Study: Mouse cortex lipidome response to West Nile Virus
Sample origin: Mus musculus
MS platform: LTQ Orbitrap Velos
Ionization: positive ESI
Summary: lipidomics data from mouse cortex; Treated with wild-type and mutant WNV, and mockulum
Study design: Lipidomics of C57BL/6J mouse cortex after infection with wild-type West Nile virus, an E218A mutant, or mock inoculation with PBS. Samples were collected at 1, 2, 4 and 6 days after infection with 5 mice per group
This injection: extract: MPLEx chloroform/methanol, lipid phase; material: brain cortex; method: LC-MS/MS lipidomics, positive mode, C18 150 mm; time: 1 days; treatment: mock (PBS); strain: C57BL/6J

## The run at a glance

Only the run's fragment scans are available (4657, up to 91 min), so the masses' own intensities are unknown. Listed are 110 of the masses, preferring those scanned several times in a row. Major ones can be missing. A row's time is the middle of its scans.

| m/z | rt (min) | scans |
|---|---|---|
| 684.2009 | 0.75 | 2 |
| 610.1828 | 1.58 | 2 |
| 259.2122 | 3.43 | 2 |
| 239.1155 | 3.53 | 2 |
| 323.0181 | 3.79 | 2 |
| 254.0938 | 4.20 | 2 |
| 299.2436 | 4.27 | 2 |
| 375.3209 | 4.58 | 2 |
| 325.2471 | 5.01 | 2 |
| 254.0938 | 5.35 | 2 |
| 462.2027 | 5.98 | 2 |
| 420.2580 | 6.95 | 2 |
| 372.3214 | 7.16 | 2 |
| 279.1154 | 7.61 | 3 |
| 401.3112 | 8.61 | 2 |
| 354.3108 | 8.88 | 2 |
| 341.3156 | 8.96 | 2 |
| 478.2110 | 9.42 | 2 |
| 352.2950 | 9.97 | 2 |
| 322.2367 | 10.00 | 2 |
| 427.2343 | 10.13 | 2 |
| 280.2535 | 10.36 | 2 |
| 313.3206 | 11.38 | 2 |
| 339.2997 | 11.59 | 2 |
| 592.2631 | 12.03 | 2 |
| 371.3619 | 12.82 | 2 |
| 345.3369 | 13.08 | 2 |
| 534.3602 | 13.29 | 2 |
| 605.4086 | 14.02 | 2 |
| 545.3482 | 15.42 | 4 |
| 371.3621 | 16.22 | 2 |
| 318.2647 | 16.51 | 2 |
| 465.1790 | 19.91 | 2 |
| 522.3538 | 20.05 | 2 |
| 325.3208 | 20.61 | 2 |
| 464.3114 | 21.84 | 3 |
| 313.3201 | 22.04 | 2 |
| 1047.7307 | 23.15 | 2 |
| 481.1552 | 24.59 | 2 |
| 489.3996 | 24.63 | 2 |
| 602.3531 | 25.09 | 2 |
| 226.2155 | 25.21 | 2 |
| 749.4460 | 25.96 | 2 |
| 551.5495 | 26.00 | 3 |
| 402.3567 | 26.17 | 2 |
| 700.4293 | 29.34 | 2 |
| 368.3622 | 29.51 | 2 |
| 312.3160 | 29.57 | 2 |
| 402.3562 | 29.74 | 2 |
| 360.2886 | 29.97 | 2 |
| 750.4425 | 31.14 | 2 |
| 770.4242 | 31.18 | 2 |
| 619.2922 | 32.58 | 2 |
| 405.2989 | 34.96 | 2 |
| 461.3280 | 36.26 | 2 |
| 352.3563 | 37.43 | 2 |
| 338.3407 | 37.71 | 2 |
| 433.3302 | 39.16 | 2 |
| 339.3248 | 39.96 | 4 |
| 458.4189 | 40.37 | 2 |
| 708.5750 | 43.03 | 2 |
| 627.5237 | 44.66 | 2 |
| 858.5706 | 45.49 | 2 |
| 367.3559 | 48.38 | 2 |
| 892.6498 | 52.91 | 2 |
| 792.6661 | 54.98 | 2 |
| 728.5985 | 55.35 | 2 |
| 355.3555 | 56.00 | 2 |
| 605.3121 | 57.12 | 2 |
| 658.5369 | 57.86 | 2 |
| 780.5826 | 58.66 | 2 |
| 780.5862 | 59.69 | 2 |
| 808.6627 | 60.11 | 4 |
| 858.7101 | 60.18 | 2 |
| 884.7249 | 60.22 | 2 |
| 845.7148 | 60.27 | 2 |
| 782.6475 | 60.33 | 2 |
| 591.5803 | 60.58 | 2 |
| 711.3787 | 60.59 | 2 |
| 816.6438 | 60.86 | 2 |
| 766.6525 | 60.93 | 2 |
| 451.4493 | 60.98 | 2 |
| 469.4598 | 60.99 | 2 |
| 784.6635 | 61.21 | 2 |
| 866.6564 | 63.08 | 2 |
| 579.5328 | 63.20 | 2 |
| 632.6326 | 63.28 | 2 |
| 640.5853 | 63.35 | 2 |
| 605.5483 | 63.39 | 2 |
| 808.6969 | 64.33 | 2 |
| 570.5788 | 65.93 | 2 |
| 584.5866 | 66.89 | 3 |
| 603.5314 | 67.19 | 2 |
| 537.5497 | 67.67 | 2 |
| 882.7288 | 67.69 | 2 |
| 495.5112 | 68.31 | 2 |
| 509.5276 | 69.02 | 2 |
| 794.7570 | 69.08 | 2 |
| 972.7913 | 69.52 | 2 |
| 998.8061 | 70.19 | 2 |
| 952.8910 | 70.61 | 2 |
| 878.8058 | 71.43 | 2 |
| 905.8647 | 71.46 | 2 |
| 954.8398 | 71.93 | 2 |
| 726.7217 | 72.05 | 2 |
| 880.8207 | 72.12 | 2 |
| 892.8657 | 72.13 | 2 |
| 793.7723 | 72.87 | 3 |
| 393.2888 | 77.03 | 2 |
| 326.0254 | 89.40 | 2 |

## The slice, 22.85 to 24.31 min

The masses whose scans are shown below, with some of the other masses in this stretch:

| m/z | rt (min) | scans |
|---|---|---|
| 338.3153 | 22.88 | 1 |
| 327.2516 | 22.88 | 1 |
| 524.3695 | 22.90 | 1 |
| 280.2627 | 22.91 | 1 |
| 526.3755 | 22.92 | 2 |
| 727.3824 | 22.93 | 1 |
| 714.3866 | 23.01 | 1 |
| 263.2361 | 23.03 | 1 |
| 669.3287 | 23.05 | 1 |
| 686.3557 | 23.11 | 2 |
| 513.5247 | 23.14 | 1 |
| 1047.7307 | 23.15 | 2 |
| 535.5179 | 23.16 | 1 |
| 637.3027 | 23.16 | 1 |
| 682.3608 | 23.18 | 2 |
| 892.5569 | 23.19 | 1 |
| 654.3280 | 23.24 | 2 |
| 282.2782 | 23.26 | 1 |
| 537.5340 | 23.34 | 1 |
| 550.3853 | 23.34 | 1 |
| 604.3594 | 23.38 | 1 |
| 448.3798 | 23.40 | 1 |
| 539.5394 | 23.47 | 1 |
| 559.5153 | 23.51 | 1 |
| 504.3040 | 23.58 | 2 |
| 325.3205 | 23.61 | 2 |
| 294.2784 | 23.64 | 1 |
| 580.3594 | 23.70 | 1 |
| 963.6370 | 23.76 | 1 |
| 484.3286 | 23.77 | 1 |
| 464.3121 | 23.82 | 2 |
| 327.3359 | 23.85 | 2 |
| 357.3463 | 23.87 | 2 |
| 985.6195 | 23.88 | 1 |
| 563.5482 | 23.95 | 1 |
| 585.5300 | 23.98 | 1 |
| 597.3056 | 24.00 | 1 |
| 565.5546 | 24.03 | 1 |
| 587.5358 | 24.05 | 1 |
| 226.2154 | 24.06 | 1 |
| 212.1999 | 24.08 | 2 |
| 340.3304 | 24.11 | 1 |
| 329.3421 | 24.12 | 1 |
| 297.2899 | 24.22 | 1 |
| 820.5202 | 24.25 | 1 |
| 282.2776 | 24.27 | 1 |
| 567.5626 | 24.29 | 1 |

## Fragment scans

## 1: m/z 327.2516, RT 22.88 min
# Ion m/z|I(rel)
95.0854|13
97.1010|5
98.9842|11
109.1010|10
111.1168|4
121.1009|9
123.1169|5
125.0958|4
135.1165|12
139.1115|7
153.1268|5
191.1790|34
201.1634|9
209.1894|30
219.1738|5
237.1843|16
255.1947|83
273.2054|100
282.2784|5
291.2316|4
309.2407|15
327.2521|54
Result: C19H35O4+; most likely C19H34O4 as [M+H]+. No structure assigned. Confidence 0.77.
Chance of each structure for C19H34O4 [M+H]+:
- 1,6-dioxacyclohenicosane-7,21-dione, O=C1CCCCCCCCCCCCCC(=O)OCCCCO1 48%
- not listed 52%
Assigned peaks:
- 95.0854: C7H11+
- 97.1010: C7H13+
- 109.1010: C8H13+
- 121.1009: C9H13+
- 123.1169: C9H15+
- 125.0958: C8H13O+
- 135.1165: C10H15+
- 139.1115: C9H15O+
- 153.1268: C10H17O+
- 191.1790: C14H23+
- 209.1894: C14H25O+
- 237.1843: C15H25O2+
- 255.1947: C15H27O3+
- 273.2054: C15H29O4+
- 291.2316: C19H31O2+
- 309.2407: C19H33O3+
- 327.2521: precursor

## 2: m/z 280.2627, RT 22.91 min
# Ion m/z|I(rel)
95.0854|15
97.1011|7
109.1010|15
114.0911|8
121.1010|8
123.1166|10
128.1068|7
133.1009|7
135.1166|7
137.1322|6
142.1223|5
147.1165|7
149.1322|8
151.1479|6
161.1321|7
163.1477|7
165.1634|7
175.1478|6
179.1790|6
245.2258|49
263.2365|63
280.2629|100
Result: C18H34NO+; most likely C18H33NO as [M+H]+. No structure assigned. Confidence 0.88. Likely class: Fatty Acyls.
Assigned peaks:
- 95.0854: C7H11+
- 97.1011: C7H13+
- 109.1010: C8H13+
- 114.0911: C6H12NO+
- 121.1010: C9H13+
- 123.1166: C9H15+
- 128.1068: C7H14NO+
- 133.1009: C10H13+
- 135.1166: C10H15+
- 137.1322: C10H17+
- 142.1223: C8H16NO+
- 147.1165: C11H15+
- 149.1322: C11H17+
- 151.1479: C11H19+
- 163.1477: C12H19+
- 165.1634: C12H21+
- 179.1790: C13H23+
- 245.2258: C18H29+
- 263.2365: C18H31O+
- 280.2629: precursor

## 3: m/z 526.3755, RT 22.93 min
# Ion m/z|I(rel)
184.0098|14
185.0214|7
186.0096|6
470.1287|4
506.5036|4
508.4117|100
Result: Composition C26H55NO7P+; not identified further. What was isolated is the M+2 isotope of that ion.

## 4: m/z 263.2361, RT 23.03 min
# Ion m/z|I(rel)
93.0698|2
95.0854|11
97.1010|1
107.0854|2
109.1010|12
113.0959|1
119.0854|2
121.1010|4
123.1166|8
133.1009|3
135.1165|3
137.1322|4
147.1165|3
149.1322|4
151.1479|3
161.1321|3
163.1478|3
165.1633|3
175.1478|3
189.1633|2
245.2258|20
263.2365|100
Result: Probably FA 18:2, C18H32O2, as [M+H-H2O]+. Confidence 0.72.
Assigned peaks:
- 93.0698: C7H9+
- 95.0854: C7H11+
- 97.1010: C7H13+
- 107.0854: C8H11+
- 109.1010: C8H13+
- 113.0959: C7H13O+
- 119.0854: C9H11+
- 121.1010: C9H13+
- 123.1166: C9H15+
- 133.1009: C10H13+
- 135.1165: C10H15+
- 137.1322: C10H17+
- 147.1165: C11H15+
- 149.1322: C11H17+
- 151.1479: C11H19+
- 161.1321: C12H17+
- 163.1478: C12H19+
- 165.1633: C12H21+
- 175.1478: C13H19+
- 189.1633: C14H21+
- 245.2258: C18H29+
- 263.2365: precursor

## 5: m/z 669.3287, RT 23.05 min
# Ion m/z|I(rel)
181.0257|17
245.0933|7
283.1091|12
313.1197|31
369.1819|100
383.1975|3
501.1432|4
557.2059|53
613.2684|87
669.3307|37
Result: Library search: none. Ranked ion formulas (unconfirmed): C41H46N2NaO5+, score 0.14. Losses from the precursor: C4H8 to 613.2684.

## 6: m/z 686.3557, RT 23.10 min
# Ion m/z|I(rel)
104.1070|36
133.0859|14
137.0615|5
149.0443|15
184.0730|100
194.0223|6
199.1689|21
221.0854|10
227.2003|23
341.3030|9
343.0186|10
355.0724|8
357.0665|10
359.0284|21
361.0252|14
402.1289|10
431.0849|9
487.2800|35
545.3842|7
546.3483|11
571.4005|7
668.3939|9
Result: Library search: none. Formula: undetermined. Low-mass fragments fit 149.0443 C5H9O5+, 133.0859 C6H13O3+, 104.1070 C5H14NO+.

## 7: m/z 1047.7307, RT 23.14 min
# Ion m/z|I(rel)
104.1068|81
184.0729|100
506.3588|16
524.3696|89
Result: Composition C52H109N2O14P2+; not identified further. Confidence 0.99.
Assigned peaks:
- 104.1068: C5H14NO+
- 184.0729: C5H15NO4P+
- 506.3588: C26H53NO6P+

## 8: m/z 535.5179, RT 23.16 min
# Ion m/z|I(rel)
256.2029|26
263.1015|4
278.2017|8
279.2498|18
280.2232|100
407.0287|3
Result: Ion formula probably C34H67N2O2+. This scan alone may not settle the call. Much of the strong signal is not assigned to this ion.

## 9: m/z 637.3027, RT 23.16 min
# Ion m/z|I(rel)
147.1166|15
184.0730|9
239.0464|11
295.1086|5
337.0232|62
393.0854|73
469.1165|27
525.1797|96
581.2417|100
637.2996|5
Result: Ion formula probably C33H51O8P2+. Confidence 0.58.
Assigned peaks:
- 147.1166: C11H15+
- 239.0464: C11H12O4P+
- 295.1086: C15H20O4P+
- 337.0232: C11H15O8P2+
- 393.0854: C15H23O8P2+
- 469.1165: C21H27O8P2+
- 525.1797: C25H35O8P2+
- 581.2417: C29H43O8P2+
- 637.2996: precursor

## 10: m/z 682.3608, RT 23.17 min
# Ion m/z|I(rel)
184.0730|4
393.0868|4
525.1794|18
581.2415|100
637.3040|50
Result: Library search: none. Ranked ion formulas (unconfirmed): C31H56NO15+, score 0.62. If C31H56NO15+: fragments: 637.3040 C29H49O15+, 581.2415 C25H41O15+, 525.1794 C21H33O15+. Losses from the precursor: C2H7N to 637.3040.

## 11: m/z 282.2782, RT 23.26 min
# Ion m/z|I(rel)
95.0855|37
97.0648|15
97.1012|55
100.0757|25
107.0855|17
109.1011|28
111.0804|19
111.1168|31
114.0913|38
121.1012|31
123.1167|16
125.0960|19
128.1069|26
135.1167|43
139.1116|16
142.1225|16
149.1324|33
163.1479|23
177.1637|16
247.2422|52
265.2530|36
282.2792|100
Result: A weak lead: FA 18:1 amide, C18H35NO, [M+H]+. Confidence 0.53.
Assigned peaks:
- 95.0855: C7H11+
- 97.0648: C6H9O+
- 97.1012: C7H13+
- 100.0757: C5H10NO+
- 107.0855: C8H11+
- 109.1011: C8H13+
- 111.0804: C7H11O+
- 111.1168: C8H15+
- 114.0913: C6H12NO+
- 121.1012: C9H13+
- 123.1167: C9H15+
- 125.0960: C8H13O+
- 128.1069: C7H14NO+
- 135.1167: C10H15+
- 139.1116: C9H15O+
- 142.1225: C8H16NO+
- 149.1324: C11H17+
- 247.2422: C18H31+
- 265.2530: C18H33O+
- 282.2792: precursor

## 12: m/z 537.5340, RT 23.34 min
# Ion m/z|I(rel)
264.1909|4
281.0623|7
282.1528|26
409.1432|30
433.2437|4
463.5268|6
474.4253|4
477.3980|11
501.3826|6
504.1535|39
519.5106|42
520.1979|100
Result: Ion formula probably C34H69N2O2+. This scan alone may not settle the call. Much of the strong signal is not assigned to this ion.

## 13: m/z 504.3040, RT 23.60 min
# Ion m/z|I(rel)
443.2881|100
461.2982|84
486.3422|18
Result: Probably LPE 18:0, C23H48NO7P, as [M+Na]+. This scan alone may not settle the call. Confidence 0.88.
Assigned peaks:
- 443.2881: C22H45NaO5P+
- 461.2982: C22H47NaO6P+

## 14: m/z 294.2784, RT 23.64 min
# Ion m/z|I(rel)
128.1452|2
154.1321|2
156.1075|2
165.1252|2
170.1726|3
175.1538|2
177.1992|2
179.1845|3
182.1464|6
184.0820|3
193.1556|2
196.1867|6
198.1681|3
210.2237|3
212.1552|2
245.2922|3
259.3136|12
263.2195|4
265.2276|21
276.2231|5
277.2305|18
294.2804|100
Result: Ion formula probably C19H36NO+. This scan alone may not settle the call.

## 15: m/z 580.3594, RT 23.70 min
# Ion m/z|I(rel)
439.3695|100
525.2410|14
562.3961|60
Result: Composition C28H55NO9P+; not identified further. Confidence 0.97. Likely class: Glycerophospholipids. This scan alone may not settle the call.

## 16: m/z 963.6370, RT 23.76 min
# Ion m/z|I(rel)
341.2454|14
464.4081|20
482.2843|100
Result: Ion formula probably C46H97N2O14P2+. This scan alone may not settle the call.

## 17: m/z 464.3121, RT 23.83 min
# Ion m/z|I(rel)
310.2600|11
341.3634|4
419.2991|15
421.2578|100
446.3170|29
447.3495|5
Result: C23H47NO6P+; most likely C23H46NO6P as [M+H]+. No structure assigned. This scan alone may not settle the call. Confidence 0.72.

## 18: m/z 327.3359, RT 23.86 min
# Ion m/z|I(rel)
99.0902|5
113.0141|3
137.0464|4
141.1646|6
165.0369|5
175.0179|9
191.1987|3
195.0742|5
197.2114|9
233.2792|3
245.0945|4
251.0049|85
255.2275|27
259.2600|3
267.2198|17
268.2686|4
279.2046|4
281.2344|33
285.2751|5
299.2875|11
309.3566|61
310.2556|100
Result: Composition C20H43N2O+; not identified further. This scan alone may not settle the call. Much of the strong signal is not assigned to this ion.

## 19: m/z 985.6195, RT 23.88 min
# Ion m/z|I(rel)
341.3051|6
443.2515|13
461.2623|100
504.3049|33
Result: Composition C46H96N2NaO14P2+; not identified further. Confidence 0.97. Likely class: Glycerophospholipids.
Assigned peaks:
- 504.3049: C23H48NNaO7P+

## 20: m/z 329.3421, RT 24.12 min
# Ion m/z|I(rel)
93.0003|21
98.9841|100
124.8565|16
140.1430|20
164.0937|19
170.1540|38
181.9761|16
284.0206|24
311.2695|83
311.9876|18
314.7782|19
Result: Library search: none. Formula: undetermined.

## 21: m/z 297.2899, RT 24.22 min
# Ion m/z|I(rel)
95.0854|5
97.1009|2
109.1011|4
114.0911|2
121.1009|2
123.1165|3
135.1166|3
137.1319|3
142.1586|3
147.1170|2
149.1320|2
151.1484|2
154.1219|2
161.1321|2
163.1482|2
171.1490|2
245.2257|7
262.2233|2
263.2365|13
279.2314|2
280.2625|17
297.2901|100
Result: C18H37N2O+; most likely C18H36N2O as [M+H]+. No structure assigned. Confidence 0.78.
Chance of each structure for C18H36N2O [M+H]+:
- 18-aminooctadec-9-enamide, NCCCCCCCCC=CCCCCCCCC(N)=O 28%
- not listed 72%
Assigned peaks:
- 95.0854: C7H11+
- 97.1009: C7H13+
- 109.1011: C8H13+
- 114.0911: C6H12NO+
- 121.1009: C9H13+
- 123.1165: C9H15+
- 135.1166: C10H15+
- 137.1319: C10H17+
- 142.1586: C9H20N+
- 147.1170: C11H15+
- 149.1320: C11H17+
- 151.1484: C11H19+
- 154.1219: C9H16NO+
- 161.1321: C12H17+
- 163.1482: C12H19+
- 171.1490: C9H19N2O+
- 280.2625: C18H34NO+
- 297.2901: precursor

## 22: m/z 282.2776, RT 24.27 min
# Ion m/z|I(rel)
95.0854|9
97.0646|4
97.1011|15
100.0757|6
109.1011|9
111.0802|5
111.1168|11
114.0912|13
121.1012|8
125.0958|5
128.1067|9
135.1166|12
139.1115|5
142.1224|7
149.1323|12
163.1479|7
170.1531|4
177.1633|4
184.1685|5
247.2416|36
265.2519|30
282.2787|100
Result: A weak lead: FA 18:1 amide, C18H35NO, [M+H]+. Confidence 0.53.
Assigned peaks:
- 95.0854: C7H11+
- 97.0646: C6H9O+
- 97.1011: C7H13+
- 100.0757: C5H10NO+
- 109.1011: C8H13+
- 111.0802: C7H11O+
- 111.1168: C8H15+
- 114.0912: C6H12NO+
- 121.1012: C9H13+
- 125.0958: C8H13O+
- 128.1067: C7H14NO+
- 135.1166: C10H15+
- 139.1115: C9H15O+
- 142.1224: C8H16NO+
- 149.1323: C11H17+
- 170.1531: C10H20NO+
- 184.1685: C11H22NO+
- 247.2416: C18H31+
- 265.2519: C18H33O+
- 282.2787: precursor

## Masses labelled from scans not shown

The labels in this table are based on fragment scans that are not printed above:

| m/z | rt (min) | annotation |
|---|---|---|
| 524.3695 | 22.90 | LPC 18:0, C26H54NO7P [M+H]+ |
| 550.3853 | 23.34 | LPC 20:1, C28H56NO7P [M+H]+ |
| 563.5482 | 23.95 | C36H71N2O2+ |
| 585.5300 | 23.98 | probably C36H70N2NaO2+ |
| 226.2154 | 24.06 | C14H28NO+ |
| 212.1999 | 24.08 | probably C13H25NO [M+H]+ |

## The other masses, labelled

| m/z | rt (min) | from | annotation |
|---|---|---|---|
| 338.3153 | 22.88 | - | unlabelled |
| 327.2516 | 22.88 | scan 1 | probably C19H34O4 [M+H]+ |
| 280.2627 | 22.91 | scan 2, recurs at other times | probably C18H33NO [M+H]+ (perhaps background, or a peak's tail) |
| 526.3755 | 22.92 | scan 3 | perhaps an isotope peak of C26H55NO7P+ |
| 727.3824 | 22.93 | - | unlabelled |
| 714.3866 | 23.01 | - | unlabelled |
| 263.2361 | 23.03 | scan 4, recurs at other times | likely FA 18:2, C18H32O2 [M+H-H2O]+ (perhaps background, or a peak's tail) |
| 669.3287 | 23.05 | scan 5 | unlabelled |
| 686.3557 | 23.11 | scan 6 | unlabelled |
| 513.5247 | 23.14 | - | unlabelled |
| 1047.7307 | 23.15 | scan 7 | C52H109N2O14P2+ |
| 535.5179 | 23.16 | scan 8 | tentatively C34H67N2O2+ (the spectrum may be mixed) |
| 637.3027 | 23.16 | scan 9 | tentatively C33H51O8P2+ |
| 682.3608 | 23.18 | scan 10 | unlabelled |
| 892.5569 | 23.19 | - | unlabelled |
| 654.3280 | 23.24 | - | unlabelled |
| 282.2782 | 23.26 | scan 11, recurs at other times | tentatively FA 18:1 amide, C18H35NO [M+H]+, usually a lab contaminant (perhaps background, or a peak's tail) |
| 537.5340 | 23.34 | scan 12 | tentatively C34H69N2O2+ (the spectrum may be mixed) |
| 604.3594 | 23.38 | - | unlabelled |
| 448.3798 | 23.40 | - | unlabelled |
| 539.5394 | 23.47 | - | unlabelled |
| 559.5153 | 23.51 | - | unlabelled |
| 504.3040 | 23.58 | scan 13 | likely LPE 18:0, C23H48NO7P [M+Na]+ |
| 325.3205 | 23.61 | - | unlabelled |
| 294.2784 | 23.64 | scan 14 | tentatively C19H36NO+ |
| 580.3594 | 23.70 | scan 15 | probably C28H55NO9P+ |
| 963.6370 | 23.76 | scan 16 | tentatively C46H97N2O14P2+ |
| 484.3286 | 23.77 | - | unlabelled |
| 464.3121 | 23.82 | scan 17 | probably C23H46NO6P [M+H]+ |
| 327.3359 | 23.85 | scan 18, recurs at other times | probably C20H43N2O+ (the spectrum may be mixed) (perhaps background, or a peak's tail) |
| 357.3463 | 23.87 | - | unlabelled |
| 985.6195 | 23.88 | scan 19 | C46H96N2NaO14P2+ |
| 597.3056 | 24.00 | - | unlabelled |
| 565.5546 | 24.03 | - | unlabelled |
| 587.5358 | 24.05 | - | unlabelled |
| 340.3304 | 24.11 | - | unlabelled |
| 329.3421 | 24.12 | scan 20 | unlabelled |
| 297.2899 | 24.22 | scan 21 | probably C18H36N2O [M+H]+ |
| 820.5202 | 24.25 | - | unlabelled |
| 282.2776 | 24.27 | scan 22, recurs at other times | tentatively FA 18:1 amide, C18H35NO [M+H]+, usually a lab contaminant (perhaps background, or a peak's tail) |
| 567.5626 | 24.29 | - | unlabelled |